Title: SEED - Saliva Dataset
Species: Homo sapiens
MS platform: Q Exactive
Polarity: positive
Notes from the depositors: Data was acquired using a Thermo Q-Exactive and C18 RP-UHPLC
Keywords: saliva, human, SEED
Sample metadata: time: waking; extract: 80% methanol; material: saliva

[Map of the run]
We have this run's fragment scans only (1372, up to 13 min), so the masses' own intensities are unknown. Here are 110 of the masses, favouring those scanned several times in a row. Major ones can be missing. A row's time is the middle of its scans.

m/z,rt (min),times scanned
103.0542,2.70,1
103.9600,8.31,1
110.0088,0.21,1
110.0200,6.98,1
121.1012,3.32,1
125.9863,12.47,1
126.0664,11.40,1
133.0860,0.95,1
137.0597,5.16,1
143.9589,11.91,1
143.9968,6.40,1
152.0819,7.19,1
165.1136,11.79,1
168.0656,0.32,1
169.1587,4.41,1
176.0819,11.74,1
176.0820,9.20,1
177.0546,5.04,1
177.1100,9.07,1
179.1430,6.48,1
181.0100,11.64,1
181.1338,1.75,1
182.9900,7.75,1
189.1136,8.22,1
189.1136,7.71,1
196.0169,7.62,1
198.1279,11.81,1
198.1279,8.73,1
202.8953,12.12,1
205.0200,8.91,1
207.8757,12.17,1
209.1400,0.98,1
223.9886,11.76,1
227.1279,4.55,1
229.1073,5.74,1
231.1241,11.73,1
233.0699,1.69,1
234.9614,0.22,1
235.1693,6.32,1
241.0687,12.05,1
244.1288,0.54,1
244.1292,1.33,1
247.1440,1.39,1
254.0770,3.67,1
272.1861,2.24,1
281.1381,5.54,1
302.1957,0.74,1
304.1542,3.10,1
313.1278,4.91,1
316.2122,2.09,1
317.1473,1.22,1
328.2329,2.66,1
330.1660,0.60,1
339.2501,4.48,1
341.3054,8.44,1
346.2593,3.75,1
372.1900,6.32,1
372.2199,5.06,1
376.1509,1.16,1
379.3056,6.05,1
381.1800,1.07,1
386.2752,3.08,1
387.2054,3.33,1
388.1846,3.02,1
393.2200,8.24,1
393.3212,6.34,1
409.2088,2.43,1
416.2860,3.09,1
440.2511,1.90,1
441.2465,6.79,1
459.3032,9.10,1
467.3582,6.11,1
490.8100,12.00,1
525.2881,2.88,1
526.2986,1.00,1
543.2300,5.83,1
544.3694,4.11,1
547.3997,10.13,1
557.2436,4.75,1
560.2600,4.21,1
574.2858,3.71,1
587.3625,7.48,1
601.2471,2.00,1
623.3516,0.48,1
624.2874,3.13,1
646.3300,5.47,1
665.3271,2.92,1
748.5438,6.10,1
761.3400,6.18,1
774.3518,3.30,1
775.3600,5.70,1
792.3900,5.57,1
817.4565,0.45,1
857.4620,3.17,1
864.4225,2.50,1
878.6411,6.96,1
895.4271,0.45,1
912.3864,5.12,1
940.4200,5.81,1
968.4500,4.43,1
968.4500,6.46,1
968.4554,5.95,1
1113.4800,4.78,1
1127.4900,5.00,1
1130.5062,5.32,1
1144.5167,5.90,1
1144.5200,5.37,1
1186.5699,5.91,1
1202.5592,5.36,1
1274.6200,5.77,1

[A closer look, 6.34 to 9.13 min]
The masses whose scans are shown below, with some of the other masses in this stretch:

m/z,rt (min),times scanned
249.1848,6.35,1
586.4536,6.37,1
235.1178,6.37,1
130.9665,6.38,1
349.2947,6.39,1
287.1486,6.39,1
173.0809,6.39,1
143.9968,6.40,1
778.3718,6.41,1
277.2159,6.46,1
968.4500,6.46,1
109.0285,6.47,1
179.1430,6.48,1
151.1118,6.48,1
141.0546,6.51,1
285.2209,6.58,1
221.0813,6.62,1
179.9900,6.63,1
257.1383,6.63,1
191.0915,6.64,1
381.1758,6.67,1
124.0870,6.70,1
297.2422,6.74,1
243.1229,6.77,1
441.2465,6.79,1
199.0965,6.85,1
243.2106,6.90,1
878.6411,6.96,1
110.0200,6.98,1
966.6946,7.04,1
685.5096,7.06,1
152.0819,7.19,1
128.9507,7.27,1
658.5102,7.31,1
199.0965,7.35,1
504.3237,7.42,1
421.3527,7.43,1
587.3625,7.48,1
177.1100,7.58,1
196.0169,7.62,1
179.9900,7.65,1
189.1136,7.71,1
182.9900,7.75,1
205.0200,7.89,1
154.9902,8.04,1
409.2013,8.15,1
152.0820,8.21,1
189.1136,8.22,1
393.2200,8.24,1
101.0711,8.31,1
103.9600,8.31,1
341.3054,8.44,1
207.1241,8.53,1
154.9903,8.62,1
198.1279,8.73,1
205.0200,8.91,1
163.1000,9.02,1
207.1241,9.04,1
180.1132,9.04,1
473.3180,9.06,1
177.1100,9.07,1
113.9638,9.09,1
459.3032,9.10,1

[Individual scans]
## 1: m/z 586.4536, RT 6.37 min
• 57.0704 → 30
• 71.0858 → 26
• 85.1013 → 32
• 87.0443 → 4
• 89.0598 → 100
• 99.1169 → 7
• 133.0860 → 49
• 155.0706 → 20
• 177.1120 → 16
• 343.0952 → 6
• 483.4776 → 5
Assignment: [M+NH4]+ of C29H60O10; a weak lead is CCCCCCCCCCCOCCOCCOCCOCCOCCOCCOCCOCCOCCO or something close to it. Confidence 0.52. Likely class: Organooxygen compounds.
Peak formulas, by exact mass: 57.0704: C4H9+; 71.0858: C5H11+; 85.1013: C6H13+; 87.0443: C4H7O2+; 89.0598: C4H9O2+; 99.1169: C7H15+; 133.0860: C6H13O3+; 155.0706: C8H11O3+; 177.1120: C8H17O4+

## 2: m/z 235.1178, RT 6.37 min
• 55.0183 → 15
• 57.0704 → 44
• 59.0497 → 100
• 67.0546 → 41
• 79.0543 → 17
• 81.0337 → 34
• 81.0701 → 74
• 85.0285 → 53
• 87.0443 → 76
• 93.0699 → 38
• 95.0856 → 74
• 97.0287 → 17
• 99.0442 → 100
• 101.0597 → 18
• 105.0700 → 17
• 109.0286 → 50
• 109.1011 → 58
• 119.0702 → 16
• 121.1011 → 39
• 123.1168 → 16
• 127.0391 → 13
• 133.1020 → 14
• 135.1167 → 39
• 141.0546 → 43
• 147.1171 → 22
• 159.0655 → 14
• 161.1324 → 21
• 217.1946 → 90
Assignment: Ion formula probably C10H19O6+. Confidence 0.83.
Peak formulas, by exact mass: 55.0183: C3H3O+; 57.0704: C4H9+; 59.0497: C3H7O+; 67.0546: C5H7+; 79.0543: C6H7+; 81.0337: C5H5O+; 81.0701: C6H9+; 85.0285: C4H5O2+; 87.0443: C4H7O2+; 93.0699: C7H9+; 95.0856: C7H11+; 97.0287: C5H5O2+; 99.0442: C5H7O2+; 101.0597: C5H9O2+; 105.0700: C8H9+; 109.0286: C6H5O2+; 109.1011: C8H13+; 119.0702: C5H11O3+; 121.1011: C9H13+; 123.1168: C9H15+; 127.0391: C6H7O3+; 141.0546: C7H9O3+; 159.0655: C7H11O4+ loss of C3H8O2

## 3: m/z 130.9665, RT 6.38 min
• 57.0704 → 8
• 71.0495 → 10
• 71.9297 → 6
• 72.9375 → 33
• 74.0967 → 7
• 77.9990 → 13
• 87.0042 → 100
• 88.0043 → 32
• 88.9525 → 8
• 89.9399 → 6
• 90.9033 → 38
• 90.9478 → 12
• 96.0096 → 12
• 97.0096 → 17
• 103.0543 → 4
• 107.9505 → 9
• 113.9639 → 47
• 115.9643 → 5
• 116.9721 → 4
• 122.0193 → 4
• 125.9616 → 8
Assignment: Probably not a sample metabolite as such: iron adduct ion, FeC2H5NO2+. Confidence 0.97.

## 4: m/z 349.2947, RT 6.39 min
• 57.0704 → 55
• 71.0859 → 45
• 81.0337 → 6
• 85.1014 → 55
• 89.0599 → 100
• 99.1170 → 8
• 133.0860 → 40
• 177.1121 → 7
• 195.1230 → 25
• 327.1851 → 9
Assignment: Likely 2-[2-[2-(2-undecoxyethoxy)ethoxy]ethoxy]ethanol, CCCCCCCCCCCOCCOCCOCCOCCO or a close isomer (C19H40O5, [M+H]+). Confidence 0.71. Likely class: Organooxygen compounds.
Peak formulas, by exact mass: 57.0704: C4H9+; 71.0859: C5H11+; 81.0337: C5H5O+; 85.1014: C6H13+; 99.1170: C7H15+; 195.1230: C8H19O5+

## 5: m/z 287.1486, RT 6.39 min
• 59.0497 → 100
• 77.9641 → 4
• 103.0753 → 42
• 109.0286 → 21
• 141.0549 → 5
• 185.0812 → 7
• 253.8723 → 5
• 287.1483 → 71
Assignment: Candidate ion formulas, none certain: C14H23O6+, score 0.87. The first would be C14H22O6 as [M+H]+. Under C14H23O6+: peaks explained: 185.0812 C9H13O4+, 141.0549 C7H9O3+, 109.0286 C6H5O2+, 103.0753 C5H11O2+, 59.0497 C3H7O+.

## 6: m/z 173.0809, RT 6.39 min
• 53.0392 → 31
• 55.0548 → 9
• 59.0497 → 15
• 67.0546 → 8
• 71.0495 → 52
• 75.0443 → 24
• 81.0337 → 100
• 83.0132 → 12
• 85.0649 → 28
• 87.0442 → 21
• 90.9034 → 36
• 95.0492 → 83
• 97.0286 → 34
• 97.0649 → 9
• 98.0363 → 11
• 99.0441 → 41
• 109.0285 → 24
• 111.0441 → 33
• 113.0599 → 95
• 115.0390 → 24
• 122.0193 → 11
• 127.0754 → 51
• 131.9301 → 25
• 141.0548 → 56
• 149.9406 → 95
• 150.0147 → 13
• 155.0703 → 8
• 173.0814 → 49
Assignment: The ion is C8H13O4+. Confidence 1.00.
Peak formulas, by exact mass: 53.0392: C4H5+; 55.0548: C4H7+; 59.0497: C3H7O+; 67.0546: C5H7+; 71.0495: C4H7O+; 75.0443: C3H7O2+ loss of C5H6O2; 81.0337: C5H5O+ loss of C3H8O3; 83.0132: C4H3O2+ loss of C4H10O2; 85.0649: C5H9O+ loss of C3H4O3; 87.0442: C4H7O2+ loss of C4H6O2; 95.0492: C6H7O+ loss of C2H6O3; 97.0286: C5H5O2+ loss of C3H8O2; 97.0649: C6H9O+ loss of C2H4O3; 99.0441: C5H7O2+ loss of C3H6O2; 109.0285: C6H5O2+; 111.0441: C6H7O2+ loss of C2H6O2; 113.0599: C6H9O2+ loss of C2H4O2; 115.0390: C5H7O3+ loss of C3H6O; 127.0754: C7H11O2+ loss of CH2O2; 141.0548: C7H9O3+ loss of CH4O; 155.0703: C8H11O3+ loss of H2O; 173.0814: C8H13O4+ precursor

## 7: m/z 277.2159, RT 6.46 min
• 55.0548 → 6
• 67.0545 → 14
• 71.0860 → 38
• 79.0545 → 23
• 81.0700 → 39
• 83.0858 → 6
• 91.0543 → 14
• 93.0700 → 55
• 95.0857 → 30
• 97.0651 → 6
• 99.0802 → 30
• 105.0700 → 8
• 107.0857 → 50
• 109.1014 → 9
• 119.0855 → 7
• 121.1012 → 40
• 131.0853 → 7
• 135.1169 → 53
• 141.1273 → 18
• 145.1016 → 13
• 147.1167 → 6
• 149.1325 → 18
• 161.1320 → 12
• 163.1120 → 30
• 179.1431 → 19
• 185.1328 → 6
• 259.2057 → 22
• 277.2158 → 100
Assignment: The ion is C18H29O2+. Confidence 1.00.
Peak formulas, by exact mass: 55.0548: C4H7+; 67.0545: C5H7+; 71.0860: C5H11+; 79.0545: C6H7+; 81.0700: C6H9+; 83.0858: C6H11+; 91.0543: C7H7+; 93.0700: C7H9+; 95.0857: C7H11+; 97.0651: C6H9O+; 99.0802: C6H11O+; 105.0700: C8H9+; 107.0857: C8H11+; 109.1014: C8H13+; 119.0855: C9H11+; 121.1012: C9H13+; 131.0853: C10H11+; 135.1169: C10H15+; 141.1273: C9H17O+; 145.1016: C11H13+; 147.1167: C11H15+; 149.1325: C11H17+; 161.1320: C12H17+; 163.1120: C11H15O+; 179.1431: C12H19O+ loss of C6H10O; 259.2057: C18H27O+ loss of H2O; 277.2158: C18H29O2+ precursor

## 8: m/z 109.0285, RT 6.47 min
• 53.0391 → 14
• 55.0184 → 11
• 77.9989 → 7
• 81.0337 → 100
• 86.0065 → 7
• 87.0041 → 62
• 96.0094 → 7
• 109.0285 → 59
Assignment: The ion is C6H5O2+. Confidence 1.00.
Peak formulas, by exact mass: 53.0391: C4H5+ loss of C2O2; 55.0184: C3H3O+ loss of C3H2O; 81.0337: C5H5O+ loss of CO; 109.0285: C6H5O2+ precursor
Ranked candidates: 1,4-benzoquinone, O=C1C=CC(=O)C=C1 as [M+H]+, p=0.27; 5-Hydroxymethyl-2-furancarboxaldehyde, O=Cc1ccc(CO)o1 as [M+H-H2O]+, p=0.10; 1,2-Benzoquinone, O=C1C=CC=CC1=O as [M+H]+, p=0.06; other, p=0.57

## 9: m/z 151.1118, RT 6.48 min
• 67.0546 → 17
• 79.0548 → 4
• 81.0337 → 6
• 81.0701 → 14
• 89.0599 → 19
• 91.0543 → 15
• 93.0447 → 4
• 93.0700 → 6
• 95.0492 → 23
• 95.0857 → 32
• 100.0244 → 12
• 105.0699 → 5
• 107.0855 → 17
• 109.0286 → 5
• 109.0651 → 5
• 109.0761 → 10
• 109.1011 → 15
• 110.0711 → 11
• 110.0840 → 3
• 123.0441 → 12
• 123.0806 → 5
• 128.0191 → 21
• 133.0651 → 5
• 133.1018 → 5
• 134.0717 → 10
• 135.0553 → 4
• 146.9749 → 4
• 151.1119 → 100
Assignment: The ion is C10H15O+. Confidence 1.00.
Peak formulas, by exact mass: 67.0546: C5H7+ loss of C5H8O; 79.0548: C6H7+ loss of C4H8O; 81.0337: C5H5O+ loss of C5H10; 81.0701: C6H9+ loss of C4H6O; 91.0543: C7H7+ loss of C3H8O; 93.0700: C7H9+ loss of C3H6O; 95.0492: C6H7O+ loss of C4H8; 95.0857: C7H11+ loss of C3H4O; 105.0699: C8H9+ loss of C2H6O; 107.0855: C8H11+ loss of C2H4O; 109.0651: C7H9O+ loss of C3H6; 109.1011: C8H13+ loss of C2H2O; 123.0806: C8H11O+ loss of C2H4; 133.1018: C10H13+ loss of H2O; 151.1119: C10H15O+ precursor

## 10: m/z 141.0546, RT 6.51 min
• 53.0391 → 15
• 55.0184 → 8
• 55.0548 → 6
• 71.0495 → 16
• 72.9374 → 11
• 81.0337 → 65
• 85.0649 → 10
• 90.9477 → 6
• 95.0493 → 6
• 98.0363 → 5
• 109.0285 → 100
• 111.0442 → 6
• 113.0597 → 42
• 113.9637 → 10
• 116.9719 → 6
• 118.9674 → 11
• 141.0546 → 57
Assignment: Level 3: related to the [M+H]+ ion of 2,3,4-Trihydroxybenzaldehyde, O=Cc1ccc(O)c(O)c1O, with +H2 -O (-13.9793 Da). That gives C7H8O3 ([M+H]+). The formula is firmer than the structure.
Peak formulas, by exact mass: 53.0391: C4H5+ loss of C3H4O3; 81.0337: C5H5O+ loss of C2H4O2; 95.0493: C6H7O+ loss of CH2O2; 109.0285: C6H5O2+ loss of CH4O; 113.0597: C6H9O2+ loss of CO; 141.0546: C7H9O3+ precursor

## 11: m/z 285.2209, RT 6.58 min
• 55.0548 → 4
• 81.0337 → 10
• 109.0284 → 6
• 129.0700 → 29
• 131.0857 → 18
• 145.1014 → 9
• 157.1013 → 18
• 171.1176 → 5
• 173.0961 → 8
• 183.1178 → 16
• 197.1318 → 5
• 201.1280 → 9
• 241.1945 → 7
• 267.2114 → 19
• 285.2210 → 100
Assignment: The ion is C20H29O+. Confidence 0.99.
Peak formulas, by exact mass: 55.0548: C4H7+; 81.0337: C5H5O+; 129.0700: C10H9+; 131.0857: C10H11+; 145.1014: C11H13+; 157.1013: C12H13+; 171.1176: C13H15+; 173.0961: C12H13O+; 183.1178: C14H15+; 197.1318: C15H17+ loss of C5H12O; 201.1280: C14H17O+ loss of C6H12; 241.1945: C18H25+ loss of C2H4O; 267.2114: C20H27+ loss of H2O; 285.2210: C20H29O+ precursor

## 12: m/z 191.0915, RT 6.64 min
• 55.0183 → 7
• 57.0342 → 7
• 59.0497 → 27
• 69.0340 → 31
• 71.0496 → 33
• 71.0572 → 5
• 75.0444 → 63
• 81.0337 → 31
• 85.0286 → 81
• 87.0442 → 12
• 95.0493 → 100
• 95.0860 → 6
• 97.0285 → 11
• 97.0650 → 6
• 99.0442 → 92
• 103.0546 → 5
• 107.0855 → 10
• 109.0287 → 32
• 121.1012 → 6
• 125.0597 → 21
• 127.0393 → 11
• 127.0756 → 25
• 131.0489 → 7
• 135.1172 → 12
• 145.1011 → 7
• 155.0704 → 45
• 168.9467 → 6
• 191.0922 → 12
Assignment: The ion is C8H15O5+. Confidence 1.00.
Peak formulas, by exact mass: 55.0183: C3H3O+; 57.0342: C3H5O+; 59.0497: C3H7O+; 69.0340: C4H5O+; 71.0496: C4H7O+; 75.0444: C3H7O2+; 81.0337: C5H5O+; 85.0286: C4H5O2+; 87.0442: C4H7O2+; 95.0493: C6H7O+; 95.0860: C7H11+ loss of CH4O5; 97.0285: C5H5O2+; 97.0650: C6H9O+ loss of C2H6O4; 99.0442: C5H7O2+ loss of C3H8O3; 109.0287: C6H5O2+; 125.0597: C7H9O2+; 127.0393: C6H7O3+; 127.0756: C7H11O2+ loss of CH2O2 + H2O; 155.0704: C8H11O3+ loss of 2 H2O; 191.0922: C8H15O5+ precursor
Ranked candidates: 2,3-dimethoxy-6,8-dioxabicyclo[3.2.1]octan-4-ol, COC1C2COC(O2)C(O)C1OC as [M+H]+, p=0.10; COCC1OC(O)C(OC)C(O)C1O as [M+H-H2O]+, p=0.09; other, p=0.81

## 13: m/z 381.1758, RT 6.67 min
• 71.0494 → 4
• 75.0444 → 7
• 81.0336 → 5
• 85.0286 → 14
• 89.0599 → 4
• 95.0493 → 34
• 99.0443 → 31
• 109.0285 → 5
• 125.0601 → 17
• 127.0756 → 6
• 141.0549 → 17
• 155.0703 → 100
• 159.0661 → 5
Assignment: The ion is C16H29O10+. Confidence 0.98.
Peak formulas, by exact mass: 71.0494: C4H7O+; 75.0444: C3H7O2+; 81.0336: C5H5O+; 85.0286: C4H5O2+; 89.0599: C4H9O2+; 95.0493: C6H7O+; 99.0443: C5H7O2+; 109.0285: C6H5O2+; 125.0601: C7H9O2+; 127.0756: C7H11O2+; 141.0549: C7H9O3+; 155.0703: C8H11O3+; 159.0661: C7H11O4+

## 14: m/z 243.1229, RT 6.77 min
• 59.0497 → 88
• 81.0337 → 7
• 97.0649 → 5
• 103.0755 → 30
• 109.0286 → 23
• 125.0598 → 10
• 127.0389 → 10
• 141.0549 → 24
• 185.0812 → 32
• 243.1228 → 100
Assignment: The ion is C12H19O5+. Confidence 0.99.
Peak formulas, by exact mass: 59.0497: C3H7O+; 81.0337: C5H5O+; 97.0649: C6H9O+; 103.0755: C5H11O2+; 109.0286: C6H5O2+; 125.0598: C7H9O2+; 127.0389: C6H7O3+; 141.0549: C7H9O3+; 185.0812: C9H13O4+ loss of C3H6O; 243.1228: C12H19O5+ precursor

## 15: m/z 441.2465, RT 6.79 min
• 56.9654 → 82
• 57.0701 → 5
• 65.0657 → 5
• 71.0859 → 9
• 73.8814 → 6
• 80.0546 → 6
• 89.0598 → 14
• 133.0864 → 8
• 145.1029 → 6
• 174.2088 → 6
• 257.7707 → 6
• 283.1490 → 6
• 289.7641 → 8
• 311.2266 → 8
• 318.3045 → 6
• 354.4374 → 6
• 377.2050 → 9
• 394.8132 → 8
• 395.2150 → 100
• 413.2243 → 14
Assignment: Small ions: 133.0864 C6H13O3+, 89.0598 C4H9O2+, 71.0859 C5H11+, 57.0701 C4H9+.

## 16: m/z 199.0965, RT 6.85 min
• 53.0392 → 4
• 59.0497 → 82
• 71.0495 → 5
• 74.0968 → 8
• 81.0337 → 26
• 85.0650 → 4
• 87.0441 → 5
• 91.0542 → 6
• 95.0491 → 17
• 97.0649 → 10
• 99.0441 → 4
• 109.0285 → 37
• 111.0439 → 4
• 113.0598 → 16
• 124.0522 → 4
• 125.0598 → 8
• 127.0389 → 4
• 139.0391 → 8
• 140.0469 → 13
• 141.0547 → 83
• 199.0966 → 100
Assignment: The ion is C10H15O4+. Confidence 0.99.
Peak formulas, by exact mass: 53.0392: C4H5+; 59.0497: C3H7O+; 71.0495: C4H7O+; 81.0337: C5H5O+; 85.0650: C5H9O+; 87.0441: C4H7O2+; 91.0542: C7H7+; 95.0491: C6H7O+; 97.0649: C6H9O+; 99.0441: C5H7O2+; 109.0285: C6H5O2+ loss of C4H10O2; 111.0439: C6H7O2+ loss of C4H8O2; 113.0598: C6H9O2+ loss of C4H6O2; 125.0598: C7H9O2+ loss of C3H6O2; 127.0389: C6H7O3+ loss of C4H8O; 139.0391: C7H7O3+ loss of C3H8O; 140.0469: C7H8O3+•; 141.0547: C7H9O3+ loss of C3H6O; 199.0966: C10H15O4+ precursor

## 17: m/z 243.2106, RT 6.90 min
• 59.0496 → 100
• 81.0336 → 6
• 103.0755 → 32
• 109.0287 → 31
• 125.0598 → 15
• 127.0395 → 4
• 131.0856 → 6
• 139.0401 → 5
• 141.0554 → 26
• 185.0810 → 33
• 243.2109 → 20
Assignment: Ion formula probably C18H27+. This ion alone may not settle the call. Some main peaks are unassigned, so the spectrum may be mixed.

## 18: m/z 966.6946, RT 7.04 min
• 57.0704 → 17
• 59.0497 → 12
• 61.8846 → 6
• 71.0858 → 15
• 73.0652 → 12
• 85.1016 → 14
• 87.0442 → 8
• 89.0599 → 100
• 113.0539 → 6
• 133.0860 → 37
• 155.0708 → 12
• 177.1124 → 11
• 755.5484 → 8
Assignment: [M+NH4]+ of C47H96O18; a weak lead is CCCCCCCCCCCCCOCCOCCOCCOCCOCCOCCOCCOCCOCCOCCOCCOCCOCCOCCOCCOCCOCCO or something close to it. Confidence 0.51.
Peak formulas, by exact mass: 57.0704: C4H9+; 59.0497: C3H7O+; 71.0858: C5H11+; 73.0652: C4H9O+; 85.1016: C6H13+; 87.0442: C4H7O2+; 89.0599: C4H9O2+; 133.0860: C6H13O3+; 155.0708: C8H11O3+; 177.1124: C8H17O4+
Ranked candidates for C47H96O18 [M+NH4]+: CCCCCCCCCCCCCOCCOCCOCCOCCOCCOCCOCCOCCOCCOCCOCCOCCOCCOCCOCCOCCOCCO, p=0.28; CC(C)CCCCCCCCCCOCCOCCOCCOCCOCCOCCOCCOCCOCCOCCOCCOCCOCCOCCOCCOCCOCCO, p=0.15; other, p=0.57

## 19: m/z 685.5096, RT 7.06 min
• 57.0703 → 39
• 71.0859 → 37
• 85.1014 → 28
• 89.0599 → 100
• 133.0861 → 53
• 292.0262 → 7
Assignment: The ion is C35H73O12+. Confidence 0.99. Likely class: Organooxygen compounds.
Peak formulas, by exact mass: 57.0703: C4H9+; 71.0859: C5H11+; 85.1014: C6H13+; 89.0599: C4H9O2+; 133.0861: C6H13O3+

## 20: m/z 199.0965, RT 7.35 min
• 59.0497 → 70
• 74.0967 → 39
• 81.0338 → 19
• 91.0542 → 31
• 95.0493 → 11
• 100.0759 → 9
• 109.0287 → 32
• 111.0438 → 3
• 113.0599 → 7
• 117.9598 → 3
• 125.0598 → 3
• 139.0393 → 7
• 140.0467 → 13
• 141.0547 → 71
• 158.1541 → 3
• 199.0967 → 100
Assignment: The ion is C10H15O4+. Confidence 0.99.
Peak formulas, by exact mass: 59.0497: C3H7O+; 81.0338: C5H5O+; 91.0542: C7H7+; 95.0493: C6H7O+; 109.0287: C6H5O2+ loss of C4H10O2; 111.0438: C6H7O2+ loss of C4H8O2; 113.0599: C6H9O2+ loss of C4H6O2; 125.0598: C7H9O2+ loss of C3H6O2; 139.0393: C7H7O3+ loss of C3H8O; 140.0467: C7H8O3+•; 141.0547: C7H9O3+ loss of C3H6O; 199.0967: C10H15O4+ precursor

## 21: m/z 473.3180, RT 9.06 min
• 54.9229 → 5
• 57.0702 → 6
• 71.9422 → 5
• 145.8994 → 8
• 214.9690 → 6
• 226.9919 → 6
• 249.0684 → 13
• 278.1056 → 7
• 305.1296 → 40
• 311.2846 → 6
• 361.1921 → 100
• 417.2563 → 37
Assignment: Likely formula C29H45O3P ([M+H]+, ion C29H46O3P+). Confidence 0.90.
Peak formulas, by exact mass: 57.0702: C4H9+; 249.0684: C13H14O3P+; 305.1296: C17H22O3P+; 361.1921: C21H30O3P+; 417.2563: C25H38O3P+ loss of C4H8
Ranked candidates for C29H45O3P [M+H]+: CC(C)(C)c1ccc(OP(C)(=O)Oc2ccc(C(C)(C)C)cc2C(C)(C)C)c(C(C)(C)C)c1, p=0.25; bis(2,4-ditert-butylphenyl) methyl phosphite, COP(Oc1ccc(C(C)(C)C)cc1C(C)(C)C)Oc1ccc(C(C)(C)C)cc1C(C)(C)C, p=0.14; Cc1cc(C(C)(C)C)c(OP(O)Oc2ccc(C(C)(C)C)cc2C(C)(C)C)c(C(C)(C)C)c1, p=0.11; other, p=0.50

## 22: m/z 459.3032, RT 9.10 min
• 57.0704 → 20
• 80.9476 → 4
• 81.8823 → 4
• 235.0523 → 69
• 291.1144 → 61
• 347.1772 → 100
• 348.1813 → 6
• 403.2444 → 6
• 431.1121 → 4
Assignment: Likely formula C28H43O3P ([M+H]+, ion C28H44O3P+). Confidence 0.89. Likely class: Benzene and substituted derivatives.
Peak formulas, by exact mass: 57.0704: C4H9+; 235.0523: C12H12O3P+; 291.1144: C16H20O3P+; 347.1772: C20H28O3P+
Ranked candidates for C28H43O3P [M+H]+: bis(2,4-ditert-butylphenyl) hydrogen phosphite, CC(C)(C)c1ccc(OP(O)Oc2ccc(C(C)(C)C)cc2C(C)(C)C)c(C(C)(C)C)c1, p=0.49; bis(3,5-ditert-butylphenyl) hydrogen phosphite, CC(C)(C)c1cc(OP(O)Oc2cc(C(C)(C)C)cc(C(C)(C)C)c2)cc(C(C)(C)C)c1, p=0.03; bis(3,4-ditert-butylphenyl) hydrogen phosphite, CC(C)(C)c1ccc(OP(O)Oc2ccc(C(C)(C)C)c(C(C)(C)C)c2)cc1C(C)(C)C, p=0.03; other, p=0.45

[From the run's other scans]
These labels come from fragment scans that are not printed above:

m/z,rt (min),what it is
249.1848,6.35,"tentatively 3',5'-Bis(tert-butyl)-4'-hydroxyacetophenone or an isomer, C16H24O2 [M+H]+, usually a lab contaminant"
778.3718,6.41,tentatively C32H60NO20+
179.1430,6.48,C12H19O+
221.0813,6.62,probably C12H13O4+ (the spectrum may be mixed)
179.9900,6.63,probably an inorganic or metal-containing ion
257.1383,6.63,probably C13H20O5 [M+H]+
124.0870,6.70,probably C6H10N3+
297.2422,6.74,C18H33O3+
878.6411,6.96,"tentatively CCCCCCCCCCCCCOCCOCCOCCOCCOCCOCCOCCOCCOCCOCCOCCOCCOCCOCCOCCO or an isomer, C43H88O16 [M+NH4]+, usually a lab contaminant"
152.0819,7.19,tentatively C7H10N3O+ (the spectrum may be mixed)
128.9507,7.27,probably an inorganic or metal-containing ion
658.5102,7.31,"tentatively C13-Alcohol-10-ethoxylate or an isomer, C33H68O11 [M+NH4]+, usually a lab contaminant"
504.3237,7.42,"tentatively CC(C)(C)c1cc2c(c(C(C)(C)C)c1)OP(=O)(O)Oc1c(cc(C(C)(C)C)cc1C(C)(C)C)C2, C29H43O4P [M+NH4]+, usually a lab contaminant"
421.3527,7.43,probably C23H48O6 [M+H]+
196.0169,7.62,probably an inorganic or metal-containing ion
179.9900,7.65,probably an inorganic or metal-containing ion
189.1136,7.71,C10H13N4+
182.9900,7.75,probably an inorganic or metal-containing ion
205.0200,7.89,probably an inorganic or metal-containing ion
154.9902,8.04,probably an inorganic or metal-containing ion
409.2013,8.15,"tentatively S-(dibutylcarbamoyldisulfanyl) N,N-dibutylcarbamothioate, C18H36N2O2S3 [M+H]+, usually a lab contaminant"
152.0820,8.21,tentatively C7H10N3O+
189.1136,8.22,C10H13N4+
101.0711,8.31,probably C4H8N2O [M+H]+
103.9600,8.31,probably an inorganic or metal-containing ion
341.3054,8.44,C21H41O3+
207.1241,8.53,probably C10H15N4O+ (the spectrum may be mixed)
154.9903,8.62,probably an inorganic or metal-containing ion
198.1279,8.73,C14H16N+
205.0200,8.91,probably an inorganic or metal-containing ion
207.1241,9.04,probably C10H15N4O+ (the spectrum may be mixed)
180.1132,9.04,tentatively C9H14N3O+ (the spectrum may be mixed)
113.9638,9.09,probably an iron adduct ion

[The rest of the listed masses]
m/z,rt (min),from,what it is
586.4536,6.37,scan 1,"tentatively CCCCCCCCCCCOCCOCCOCCOCCOCCOCCOCCOCCOCCO or an isomer, C29H60O10 [M+NH4]+, usually a lab contaminant"
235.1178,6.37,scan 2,tentatively C10H19O6+
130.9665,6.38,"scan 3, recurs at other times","probably an iron adduct ion (perhaps background, or a peak's tail)"
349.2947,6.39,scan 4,"likely 2-[2-[2-(2-undecoxyethoxy)ethoxy]ethoxy]ethanol or an isomer, C19H40O5 [M+H]+, usually a lab contaminant"
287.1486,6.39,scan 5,not assigned
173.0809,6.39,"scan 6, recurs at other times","C8H13O4+ (perhaps background, or a peak's tail)"
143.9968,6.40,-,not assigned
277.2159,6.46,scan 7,C18H29O2+
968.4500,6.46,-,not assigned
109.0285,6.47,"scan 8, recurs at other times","C6H5O2+ (perhaps background, or a peak's tail)"
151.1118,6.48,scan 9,C10H15O+
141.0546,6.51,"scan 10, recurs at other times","probably C7H8O3 [M+H]+ (perhaps background, or a peak's tail)"
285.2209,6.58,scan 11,C20H29O+
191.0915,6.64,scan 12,C8H15O5+
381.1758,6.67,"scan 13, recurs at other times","C16H29O10+ (perhaps background, or a peak's tail)"
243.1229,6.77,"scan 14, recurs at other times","C12H19O5+ (perhaps background, or a peak's tail)"
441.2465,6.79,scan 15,not assigned
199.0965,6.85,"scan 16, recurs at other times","C10H15O4+ (perhaps background, or a peak's tail)"
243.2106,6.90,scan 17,tentatively C18H27+ (the spectrum may be mixed)
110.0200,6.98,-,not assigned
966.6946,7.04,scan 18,"tentatively CCCCCCCCCCCCCOCCOCCOCCOCCOCCOCCOCCOCCOCCOCCOCCOCCOCCOCCOCCOCCOCCO or an isomer, C47H96O18 [M+NH4]+, usually a lab contaminant"
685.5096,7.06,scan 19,C35H73O12+
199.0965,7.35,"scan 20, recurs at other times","C10H15O4+ (perhaps background, or a peak's tail)"
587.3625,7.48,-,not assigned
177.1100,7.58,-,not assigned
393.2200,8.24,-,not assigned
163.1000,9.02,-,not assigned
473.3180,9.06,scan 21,probably C29H45O3P [M+H]+
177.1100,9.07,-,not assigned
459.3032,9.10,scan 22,probably C28H43O3P [M+H]+